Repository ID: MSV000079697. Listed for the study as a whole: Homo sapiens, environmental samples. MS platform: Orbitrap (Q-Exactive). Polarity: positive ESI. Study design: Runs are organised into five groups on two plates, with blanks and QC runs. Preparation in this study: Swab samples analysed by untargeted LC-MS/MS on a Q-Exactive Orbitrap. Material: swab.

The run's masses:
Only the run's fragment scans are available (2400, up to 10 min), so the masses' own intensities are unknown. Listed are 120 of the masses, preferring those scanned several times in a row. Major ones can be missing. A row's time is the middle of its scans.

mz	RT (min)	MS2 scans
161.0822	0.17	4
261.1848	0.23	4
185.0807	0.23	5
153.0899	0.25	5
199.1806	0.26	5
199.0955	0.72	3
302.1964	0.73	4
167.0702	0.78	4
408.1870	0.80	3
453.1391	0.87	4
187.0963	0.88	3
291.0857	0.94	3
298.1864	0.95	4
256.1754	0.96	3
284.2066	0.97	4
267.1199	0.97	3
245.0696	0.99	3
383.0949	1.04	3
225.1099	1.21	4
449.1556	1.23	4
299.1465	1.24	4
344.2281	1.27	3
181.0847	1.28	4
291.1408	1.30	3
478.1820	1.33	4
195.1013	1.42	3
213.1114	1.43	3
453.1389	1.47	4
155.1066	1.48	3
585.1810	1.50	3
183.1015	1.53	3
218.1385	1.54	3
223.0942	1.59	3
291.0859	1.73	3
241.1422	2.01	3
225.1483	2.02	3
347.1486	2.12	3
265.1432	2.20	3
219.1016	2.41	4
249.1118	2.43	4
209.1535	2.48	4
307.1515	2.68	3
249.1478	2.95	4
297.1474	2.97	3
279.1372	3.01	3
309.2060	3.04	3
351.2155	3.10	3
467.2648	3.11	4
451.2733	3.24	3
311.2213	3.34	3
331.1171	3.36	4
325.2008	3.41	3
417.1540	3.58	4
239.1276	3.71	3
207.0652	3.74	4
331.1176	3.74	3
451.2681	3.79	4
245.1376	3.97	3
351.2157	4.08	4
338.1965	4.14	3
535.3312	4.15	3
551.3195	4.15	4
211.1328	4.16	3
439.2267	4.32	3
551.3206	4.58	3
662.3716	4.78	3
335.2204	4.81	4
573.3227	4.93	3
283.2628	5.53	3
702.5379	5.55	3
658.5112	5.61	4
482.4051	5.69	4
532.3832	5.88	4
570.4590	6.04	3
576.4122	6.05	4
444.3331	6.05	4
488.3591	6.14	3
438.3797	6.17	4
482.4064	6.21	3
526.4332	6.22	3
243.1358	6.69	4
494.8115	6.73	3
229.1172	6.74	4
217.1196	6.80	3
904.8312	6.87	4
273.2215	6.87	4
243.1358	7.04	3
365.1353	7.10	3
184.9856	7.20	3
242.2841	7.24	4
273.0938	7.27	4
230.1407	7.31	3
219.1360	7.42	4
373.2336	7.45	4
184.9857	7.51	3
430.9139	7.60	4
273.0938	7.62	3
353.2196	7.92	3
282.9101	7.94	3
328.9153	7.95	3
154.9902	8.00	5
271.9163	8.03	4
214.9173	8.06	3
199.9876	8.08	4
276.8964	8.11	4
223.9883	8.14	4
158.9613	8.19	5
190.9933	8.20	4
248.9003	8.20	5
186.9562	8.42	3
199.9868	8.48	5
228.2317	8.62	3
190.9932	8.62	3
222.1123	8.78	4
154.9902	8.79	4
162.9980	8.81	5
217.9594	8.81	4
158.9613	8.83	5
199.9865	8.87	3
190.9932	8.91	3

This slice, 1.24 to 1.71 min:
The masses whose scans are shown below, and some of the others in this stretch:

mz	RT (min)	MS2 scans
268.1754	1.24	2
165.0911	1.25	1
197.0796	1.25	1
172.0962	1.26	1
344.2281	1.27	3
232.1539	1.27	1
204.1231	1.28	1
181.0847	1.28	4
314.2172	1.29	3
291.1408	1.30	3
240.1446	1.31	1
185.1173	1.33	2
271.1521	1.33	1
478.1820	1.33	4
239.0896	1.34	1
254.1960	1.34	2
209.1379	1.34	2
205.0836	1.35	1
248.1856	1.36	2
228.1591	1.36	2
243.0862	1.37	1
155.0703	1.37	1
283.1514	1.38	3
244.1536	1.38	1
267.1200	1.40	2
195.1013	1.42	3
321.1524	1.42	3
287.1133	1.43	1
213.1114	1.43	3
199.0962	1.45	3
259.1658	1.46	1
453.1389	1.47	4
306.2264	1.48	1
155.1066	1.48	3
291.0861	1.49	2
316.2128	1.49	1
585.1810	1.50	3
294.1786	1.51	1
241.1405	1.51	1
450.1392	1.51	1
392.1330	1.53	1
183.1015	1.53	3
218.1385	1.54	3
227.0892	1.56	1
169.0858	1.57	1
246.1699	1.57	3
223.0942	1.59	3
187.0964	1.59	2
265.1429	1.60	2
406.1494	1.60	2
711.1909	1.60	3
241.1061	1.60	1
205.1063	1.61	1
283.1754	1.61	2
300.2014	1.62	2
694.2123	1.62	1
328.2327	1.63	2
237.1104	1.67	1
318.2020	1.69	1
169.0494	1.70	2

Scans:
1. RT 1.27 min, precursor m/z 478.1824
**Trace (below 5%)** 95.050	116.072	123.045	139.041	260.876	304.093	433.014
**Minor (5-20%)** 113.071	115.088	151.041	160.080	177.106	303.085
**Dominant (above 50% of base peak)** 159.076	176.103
By mass alone: 159.076 C6H11N2O3+, 113.071 C5H9N2O+.

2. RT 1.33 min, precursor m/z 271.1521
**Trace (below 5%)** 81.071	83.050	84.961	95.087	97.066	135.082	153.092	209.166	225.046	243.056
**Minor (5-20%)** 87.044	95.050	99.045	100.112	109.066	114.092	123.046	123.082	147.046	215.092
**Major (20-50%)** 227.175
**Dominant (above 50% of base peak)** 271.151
By mass alone: 100.112 C6H14N+, 87.044 C4H7O2+.

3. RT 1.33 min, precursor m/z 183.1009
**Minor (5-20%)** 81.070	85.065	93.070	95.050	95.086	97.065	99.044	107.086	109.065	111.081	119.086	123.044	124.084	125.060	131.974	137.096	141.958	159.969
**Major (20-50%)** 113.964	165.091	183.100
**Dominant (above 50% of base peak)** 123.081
Likely formula C10H14O3 ([M+H]+, ion C10H15O3+). (p = 0.76).
Peaks:
m/z 81.070 C6H9+ loss of C4H6O3
m/z 85.065 C5H9O+ loss of C5H6O2
m/z 93.070 C7H9+ loss of C3H6O3
m/z 95.050 C6H7O+ loss of C4H8O2
m/z 95.086 C7H11+ loss of C3H4O3
m/z 97.065 C6H9O+ loss of C4H6O2
m/z 99.044 C5H7O2+ loss of C5H8O
m/z 107.086 C8H11+ loss of C2H4O3
m/z 109.065 C7H9O+ loss of C3H6O2
m/z 111.081 C7H11O+ loss of C3H4O2
m/z 119.086 C9H11+ loss of CH2O2 + H2O
m/z 123.044 C7H7O2+ loss of C3H8O
m/z 125.060 C7H9O2+ loss of C3H6O
m/z 137.096 C9H13O+ loss of CH2O2
m/z 165.091 C10H13O2+ loss of H2O
m/z 183.100 C10H15O3+ (precursor)

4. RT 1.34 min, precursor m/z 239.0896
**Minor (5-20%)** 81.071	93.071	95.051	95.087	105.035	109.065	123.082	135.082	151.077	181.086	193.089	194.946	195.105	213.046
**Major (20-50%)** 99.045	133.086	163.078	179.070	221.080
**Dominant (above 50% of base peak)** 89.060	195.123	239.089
Likely formula C10H16O5 ([M+Na]+, ion C10H16NaO5+). A better scan would help confirm this. (p = 0.81).
Peaks:
m/z 89.060 C4H9O2+ loss of C6H7NaO3
m/z 99.045 C5H7O2+ loss of C5H9NaO3
m/z 109.065 C7H9O+ loss of C3H7NaO4
m/z 133.086 C6H13O3+ loss of C4H3NaO2
m/z 179.070 C10H11O3+
m/z 181.086 C10H13O3+
m/z 239.089 C10H16NaO5+ (precursor)

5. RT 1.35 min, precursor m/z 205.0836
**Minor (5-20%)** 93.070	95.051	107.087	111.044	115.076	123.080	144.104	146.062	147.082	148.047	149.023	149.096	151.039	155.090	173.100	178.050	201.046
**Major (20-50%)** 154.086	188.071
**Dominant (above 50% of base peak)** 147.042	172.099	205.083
Likely formula C10H14O3 ([M+Na]+, ion C10H14NaO3+).

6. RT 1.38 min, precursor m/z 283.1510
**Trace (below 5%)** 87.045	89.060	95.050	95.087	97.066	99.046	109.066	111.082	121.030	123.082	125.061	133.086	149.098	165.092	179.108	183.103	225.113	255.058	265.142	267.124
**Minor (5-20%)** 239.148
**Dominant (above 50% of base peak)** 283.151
Ion formula probably C13H24NaO5+. A better scan would help confirm this.

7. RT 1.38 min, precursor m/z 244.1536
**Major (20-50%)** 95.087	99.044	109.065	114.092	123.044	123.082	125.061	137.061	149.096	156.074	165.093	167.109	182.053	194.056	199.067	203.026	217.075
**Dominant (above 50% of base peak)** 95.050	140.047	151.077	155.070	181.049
The ion is C12H22NO4+.

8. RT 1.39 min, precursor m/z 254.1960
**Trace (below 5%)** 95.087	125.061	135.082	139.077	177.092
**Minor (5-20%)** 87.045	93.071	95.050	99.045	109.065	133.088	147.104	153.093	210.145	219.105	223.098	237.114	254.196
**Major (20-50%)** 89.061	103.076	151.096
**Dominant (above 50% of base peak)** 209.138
Likely formula C11H24O5 ([M+NH4]+, ion C11H28NO5+). A better scan would help confirm this. (p = 0.72).
Peaks:
m/z 87.045 C4H7O2+
m/z 95.050 C6H7O+
m/z 103.076 C5H11O2+
m/z 109.065 C7H9O+
m/z 151.096 C6H15O4+ loss of C5H13NO
m/z 209.138 C9H21O5+ loss of C2H7N
m/z 254.196 C11H28NO5+ (precursor)

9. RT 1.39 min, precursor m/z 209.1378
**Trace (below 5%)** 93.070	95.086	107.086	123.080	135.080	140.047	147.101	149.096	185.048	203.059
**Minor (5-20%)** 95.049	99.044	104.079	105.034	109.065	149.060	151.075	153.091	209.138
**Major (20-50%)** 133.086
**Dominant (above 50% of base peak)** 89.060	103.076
[M+H]+ of C9H20O5; best candidate, uncertain: COCCOCCOCCOCCO. (p = 0.54).
Peaks:
m/z 89.060 C4H9O2+ loss of C5H12O3
m/z 95.049 C6H7O+
m/z 99.044 C5H7O2+
m/z 103.076 C5H11O2+ loss of C4H10O3
m/z 107.086 C8H11+
m/z 109.065 C7H9O+
m/z 133.086 C6H13O3+ loss of C3H8O2
m/z 147.101 C7H15O3+ loss of C2H6O2
m/z 209.138 C9H21O5+ (precursor)
Possible structures for C9H20O5 [M+H]+ (probability):
COCCOCCOCCOCCO (54%)
not listed (46%)

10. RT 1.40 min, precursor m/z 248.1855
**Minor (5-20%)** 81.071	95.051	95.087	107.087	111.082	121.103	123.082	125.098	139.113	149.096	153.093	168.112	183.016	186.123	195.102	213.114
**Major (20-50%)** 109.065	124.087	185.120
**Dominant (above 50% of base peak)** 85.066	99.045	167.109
The ion is C12H26NO4+. A better scan would help confirm this.

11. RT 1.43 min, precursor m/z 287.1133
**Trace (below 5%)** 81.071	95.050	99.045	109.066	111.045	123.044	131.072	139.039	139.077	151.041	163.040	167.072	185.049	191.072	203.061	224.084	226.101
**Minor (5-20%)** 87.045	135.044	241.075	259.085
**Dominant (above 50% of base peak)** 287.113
Ion formula probably C13H19O7+.

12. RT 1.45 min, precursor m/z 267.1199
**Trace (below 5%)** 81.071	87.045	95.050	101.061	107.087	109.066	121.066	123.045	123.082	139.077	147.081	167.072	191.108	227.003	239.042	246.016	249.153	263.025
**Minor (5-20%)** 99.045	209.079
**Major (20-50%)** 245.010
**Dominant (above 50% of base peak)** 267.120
Ion formula probably C12H20NaO5+.

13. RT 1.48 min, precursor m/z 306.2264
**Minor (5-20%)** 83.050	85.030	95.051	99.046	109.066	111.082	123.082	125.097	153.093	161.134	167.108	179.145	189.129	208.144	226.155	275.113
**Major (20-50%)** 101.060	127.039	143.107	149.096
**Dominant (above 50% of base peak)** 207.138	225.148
Tentative formulas, best first: C15H32NO5+, score 0.14. By mass alone: 143.107 C8H15O2+, 101.060 C5H9O2+.

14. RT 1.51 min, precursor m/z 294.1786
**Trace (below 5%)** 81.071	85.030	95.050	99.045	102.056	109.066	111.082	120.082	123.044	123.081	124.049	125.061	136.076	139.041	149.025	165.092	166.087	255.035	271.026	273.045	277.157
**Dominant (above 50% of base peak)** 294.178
The ion is C13H25N3NaO3+. This ion alone may not settle the call.

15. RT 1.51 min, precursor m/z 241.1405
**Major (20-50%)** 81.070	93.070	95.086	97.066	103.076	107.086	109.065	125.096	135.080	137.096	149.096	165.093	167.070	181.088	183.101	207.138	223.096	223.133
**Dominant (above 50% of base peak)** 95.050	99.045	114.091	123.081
By mass alone: 103.076 C5H11O2+.

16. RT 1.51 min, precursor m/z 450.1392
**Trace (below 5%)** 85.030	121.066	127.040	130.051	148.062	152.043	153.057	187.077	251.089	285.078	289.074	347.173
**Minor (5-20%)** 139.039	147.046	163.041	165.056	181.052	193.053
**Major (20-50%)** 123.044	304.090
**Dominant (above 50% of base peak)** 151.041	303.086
Ion formula probably C21H24NO10+. (p = 0.52).
Peaks:
m/z 123.044 C7H7O2+
m/z 139.039 C7H7O3+
m/z 303.086 C16H15O6+ loss of C5H9NO4
Possible structures for C21H23NO10 [M+H]+ (probability):
O=C(O)CCC(NCc1c(O)cc(O)c2c1OC(c1ccc(O)c(O)c1)C(O)C2)C(=O)O (in silico) (14%)
not listed (86%)

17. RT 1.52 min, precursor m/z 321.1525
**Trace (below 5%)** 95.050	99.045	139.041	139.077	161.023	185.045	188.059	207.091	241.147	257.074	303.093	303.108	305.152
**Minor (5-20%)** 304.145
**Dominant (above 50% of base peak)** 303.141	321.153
Tentative formulas, best first: C18H25O3S+, score 0.09.

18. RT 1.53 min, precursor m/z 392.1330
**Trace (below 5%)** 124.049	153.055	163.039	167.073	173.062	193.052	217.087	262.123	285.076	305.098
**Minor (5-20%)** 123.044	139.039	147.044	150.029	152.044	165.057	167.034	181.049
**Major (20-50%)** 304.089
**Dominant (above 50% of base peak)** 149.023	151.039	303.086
Likely formula C19H18O8 ([M+NH4]+, ion C19H22NO8+). (p = 0.89).
Peaks:
m/z 123.044 C7H7O2+
m/z 139.039 C7H7O3+
m/z 147.044 C9H7O2+
m/z 149.023 C8H5O3+
m/z 151.039 C8H7O3+
m/z 163.039 C9H7O3+
m/z 167.034 C8H7O4+
m/z 181.049 C9H9O4+
m/z 285.076 C16H13O5+ loss of C3H9NO3
m/z 303.086 C16H15O6+ loss of C3H7NO2

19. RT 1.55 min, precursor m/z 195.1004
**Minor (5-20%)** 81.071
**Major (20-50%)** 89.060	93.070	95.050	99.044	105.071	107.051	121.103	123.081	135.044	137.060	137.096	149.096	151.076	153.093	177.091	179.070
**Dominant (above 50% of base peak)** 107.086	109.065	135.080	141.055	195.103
Precursor loses H2O to 177.091. By mass alone: 151.076 C9H11O2+, 141.055 C7H9O3+, 137.096 C9H13O+, 137.060 C8H9O2+, 109.065 C7H9O+, 107.086 C8H11+, 99.044 C5H7O2+, 95.050 C6H7O+, 93.070 C7H9+, 89.060 C4H9O2+. Possible markers: 89.060 (polyethylene glycol unit).

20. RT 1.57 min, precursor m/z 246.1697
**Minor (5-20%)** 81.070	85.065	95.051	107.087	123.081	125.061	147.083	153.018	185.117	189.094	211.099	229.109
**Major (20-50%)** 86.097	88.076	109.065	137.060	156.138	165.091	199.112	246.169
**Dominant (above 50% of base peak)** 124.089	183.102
The ion is C12H24NO4+.

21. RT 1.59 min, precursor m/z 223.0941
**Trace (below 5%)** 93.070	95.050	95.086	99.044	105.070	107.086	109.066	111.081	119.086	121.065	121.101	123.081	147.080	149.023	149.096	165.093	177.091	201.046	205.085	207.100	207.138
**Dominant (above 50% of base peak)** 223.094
Ion formula probably C10H16NaO4+.

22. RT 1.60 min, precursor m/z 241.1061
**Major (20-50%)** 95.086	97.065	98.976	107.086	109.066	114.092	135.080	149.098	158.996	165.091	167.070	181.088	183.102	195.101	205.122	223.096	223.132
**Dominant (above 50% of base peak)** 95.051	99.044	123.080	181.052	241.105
Precursor loses H2O to 223.096, CH2O2 to 195.101. By mass alone: 107.086 C8H11+, 99.044 C5H7O2+, 97.065 C6H9O+, 95.086 C7H11+.

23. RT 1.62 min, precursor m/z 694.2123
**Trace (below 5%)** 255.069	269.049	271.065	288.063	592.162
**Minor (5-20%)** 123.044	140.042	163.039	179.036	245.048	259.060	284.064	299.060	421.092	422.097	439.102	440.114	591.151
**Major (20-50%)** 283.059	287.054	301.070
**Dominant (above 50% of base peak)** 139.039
By mass alone: 139.039 C7H7O3+, 123.044 C7H7O2+.

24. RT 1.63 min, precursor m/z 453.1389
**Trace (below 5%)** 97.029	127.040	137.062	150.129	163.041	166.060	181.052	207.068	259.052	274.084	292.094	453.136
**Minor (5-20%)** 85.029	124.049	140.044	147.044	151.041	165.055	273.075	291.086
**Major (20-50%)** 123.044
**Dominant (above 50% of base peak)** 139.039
Tentatively Catechin 7-O-glucopyranoside, OCC1OC(Oc2cc(O)c3c(c2)OC(c2ccc(O)c(O)c2)C(O)C3)C(O)C(O)C1O or a related isomer (C21H24O11, [M+H]+). (p = 0.50).
Peaks:
m/z 85.029 C4H5O2+
m/z 123.044 C7H7O2+
m/z 139.039 C7H7O3+
m/z 147.044 C9H7O2+
m/z 165.055 C9H9O3+
m/z 273.075 C15H13O5+ loss of C6H12O6
m/z 291.086 C15H15O6+ loss of C6H10O5
m/z 453.136 C21H25O11+ (precursor)

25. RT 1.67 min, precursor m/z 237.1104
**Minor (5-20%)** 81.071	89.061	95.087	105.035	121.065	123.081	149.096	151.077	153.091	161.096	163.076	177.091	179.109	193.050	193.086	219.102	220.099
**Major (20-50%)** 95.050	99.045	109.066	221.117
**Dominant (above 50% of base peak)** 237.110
Ion formula probably C11H18NaO4+. A better scan would help confirm this.

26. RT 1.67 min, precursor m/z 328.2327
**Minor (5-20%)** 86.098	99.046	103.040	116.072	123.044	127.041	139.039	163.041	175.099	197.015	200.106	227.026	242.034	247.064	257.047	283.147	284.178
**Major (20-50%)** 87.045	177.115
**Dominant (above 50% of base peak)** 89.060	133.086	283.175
Ion formula probably C14H34NO7+. A better scan would help confirm this. (p = 0.76).
Peaks:
m/z 87.045 C4H7O2+
m/z 89.060 C4H9O2+
m/z 123.044 C7H7O2+
m/z 133.086 C6H13O3+
m/z 139.039 C7H7O3+
m/z 177.115 C11H15NO+•
m/z 283.175 C12H27O7+ loss of C2H7N

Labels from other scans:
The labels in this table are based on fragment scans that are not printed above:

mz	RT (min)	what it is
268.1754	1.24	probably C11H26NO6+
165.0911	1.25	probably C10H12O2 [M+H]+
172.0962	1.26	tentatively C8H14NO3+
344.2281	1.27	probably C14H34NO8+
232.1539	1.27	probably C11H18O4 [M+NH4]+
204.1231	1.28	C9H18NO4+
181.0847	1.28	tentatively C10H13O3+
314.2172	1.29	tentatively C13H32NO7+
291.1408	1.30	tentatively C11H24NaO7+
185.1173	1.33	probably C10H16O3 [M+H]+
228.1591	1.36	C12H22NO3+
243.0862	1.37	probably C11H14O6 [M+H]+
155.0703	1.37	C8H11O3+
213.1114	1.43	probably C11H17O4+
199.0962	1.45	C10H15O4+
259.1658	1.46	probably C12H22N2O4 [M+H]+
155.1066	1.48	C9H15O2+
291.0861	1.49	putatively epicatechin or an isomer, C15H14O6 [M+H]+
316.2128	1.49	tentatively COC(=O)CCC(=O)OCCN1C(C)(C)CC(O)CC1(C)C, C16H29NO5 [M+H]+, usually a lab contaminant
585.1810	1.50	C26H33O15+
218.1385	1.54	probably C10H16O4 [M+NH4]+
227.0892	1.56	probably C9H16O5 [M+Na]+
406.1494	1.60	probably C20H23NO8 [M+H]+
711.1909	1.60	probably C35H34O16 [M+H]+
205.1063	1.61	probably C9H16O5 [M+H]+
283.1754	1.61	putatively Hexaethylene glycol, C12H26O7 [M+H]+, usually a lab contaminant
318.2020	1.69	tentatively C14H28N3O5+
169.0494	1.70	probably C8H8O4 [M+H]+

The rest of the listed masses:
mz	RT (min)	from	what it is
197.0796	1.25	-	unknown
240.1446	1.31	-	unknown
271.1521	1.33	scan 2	unknown
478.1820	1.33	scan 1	unknown
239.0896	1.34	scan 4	probably C10H16O5 [M+Na]+
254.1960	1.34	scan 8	probably C11H24O5 [M+NH4]+
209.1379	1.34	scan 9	tentatively COCCOCCOCCOCCO, C9H20O5 [M+H]+, usually a lab contaminant
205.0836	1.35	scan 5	probably C10H14O3 [M+Na]+
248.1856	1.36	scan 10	probably C12H26NO4+
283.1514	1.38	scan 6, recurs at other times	tentatively C13H24NaO5+ (perhaps background, or a peak's tail)
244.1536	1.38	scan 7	probably C12H22NO4+
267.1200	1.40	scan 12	tentatively C12H20NaO5+
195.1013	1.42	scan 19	unknown
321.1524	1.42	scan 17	unknown
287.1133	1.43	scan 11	tentatively C13H19O7+
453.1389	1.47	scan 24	tentatively Catechin 7-O-glucopyranoside or an isomer, C21H24O11 [M+H]+
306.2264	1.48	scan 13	unknown
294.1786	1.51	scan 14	probably C13H25N3NaO3+
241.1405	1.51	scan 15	unknown
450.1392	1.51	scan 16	tentatively C21H24NO10+
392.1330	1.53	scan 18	probably C19H18O8 [M+NH4]+
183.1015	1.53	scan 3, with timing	probably [M+H-H2O]+ of the molecule that gives 218.1385 (C10H16O4)
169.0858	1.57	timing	probably [M+H-2H2O]+ of the molecule that gives 205.1063 (C9H16O5)
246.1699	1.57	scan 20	probably C12H24NO4+
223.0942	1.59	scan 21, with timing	probably [M+Na]+ of the molecule that gives 218.1385 (C10H16O4)
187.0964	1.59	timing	probably [M+H-H2O]+ of the molecule that gives 205.1063 (C9H16O5)
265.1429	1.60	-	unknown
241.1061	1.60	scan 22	unknown
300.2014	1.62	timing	probably [M+NH4]+ of the molecule that gives 283.1754 (putatively Hexaethylene glycol), usually a lab contaminant
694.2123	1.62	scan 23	unknown
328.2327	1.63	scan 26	tentatively C14H34NO7+, in a PEG-type series, so probably a contaminant
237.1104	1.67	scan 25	tentatively C11H18NaO4+

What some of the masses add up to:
- At 1.54 min, 3 masses probably come from one molecule, C10H16O4: 218.1385 [M+NH4]+, 223.0942 [M+Na]+ and 183.1015 [M+H-H2O]+.
- At 1.61 min, 3 masses probably come from one molecule, C9H16O5: 205.1063 [M+H]+, 187.0964 [M+H-H2O]+ and 169.0858 [M+H-2H2O]+.
- At 1.61 min, 2 masses probably come from one molecule, putatively Hexaethylene glycol (C12H26O7), usually a lab contaminant: 283.1754 [M+H]+ and 300.2014 [M+NH4]+.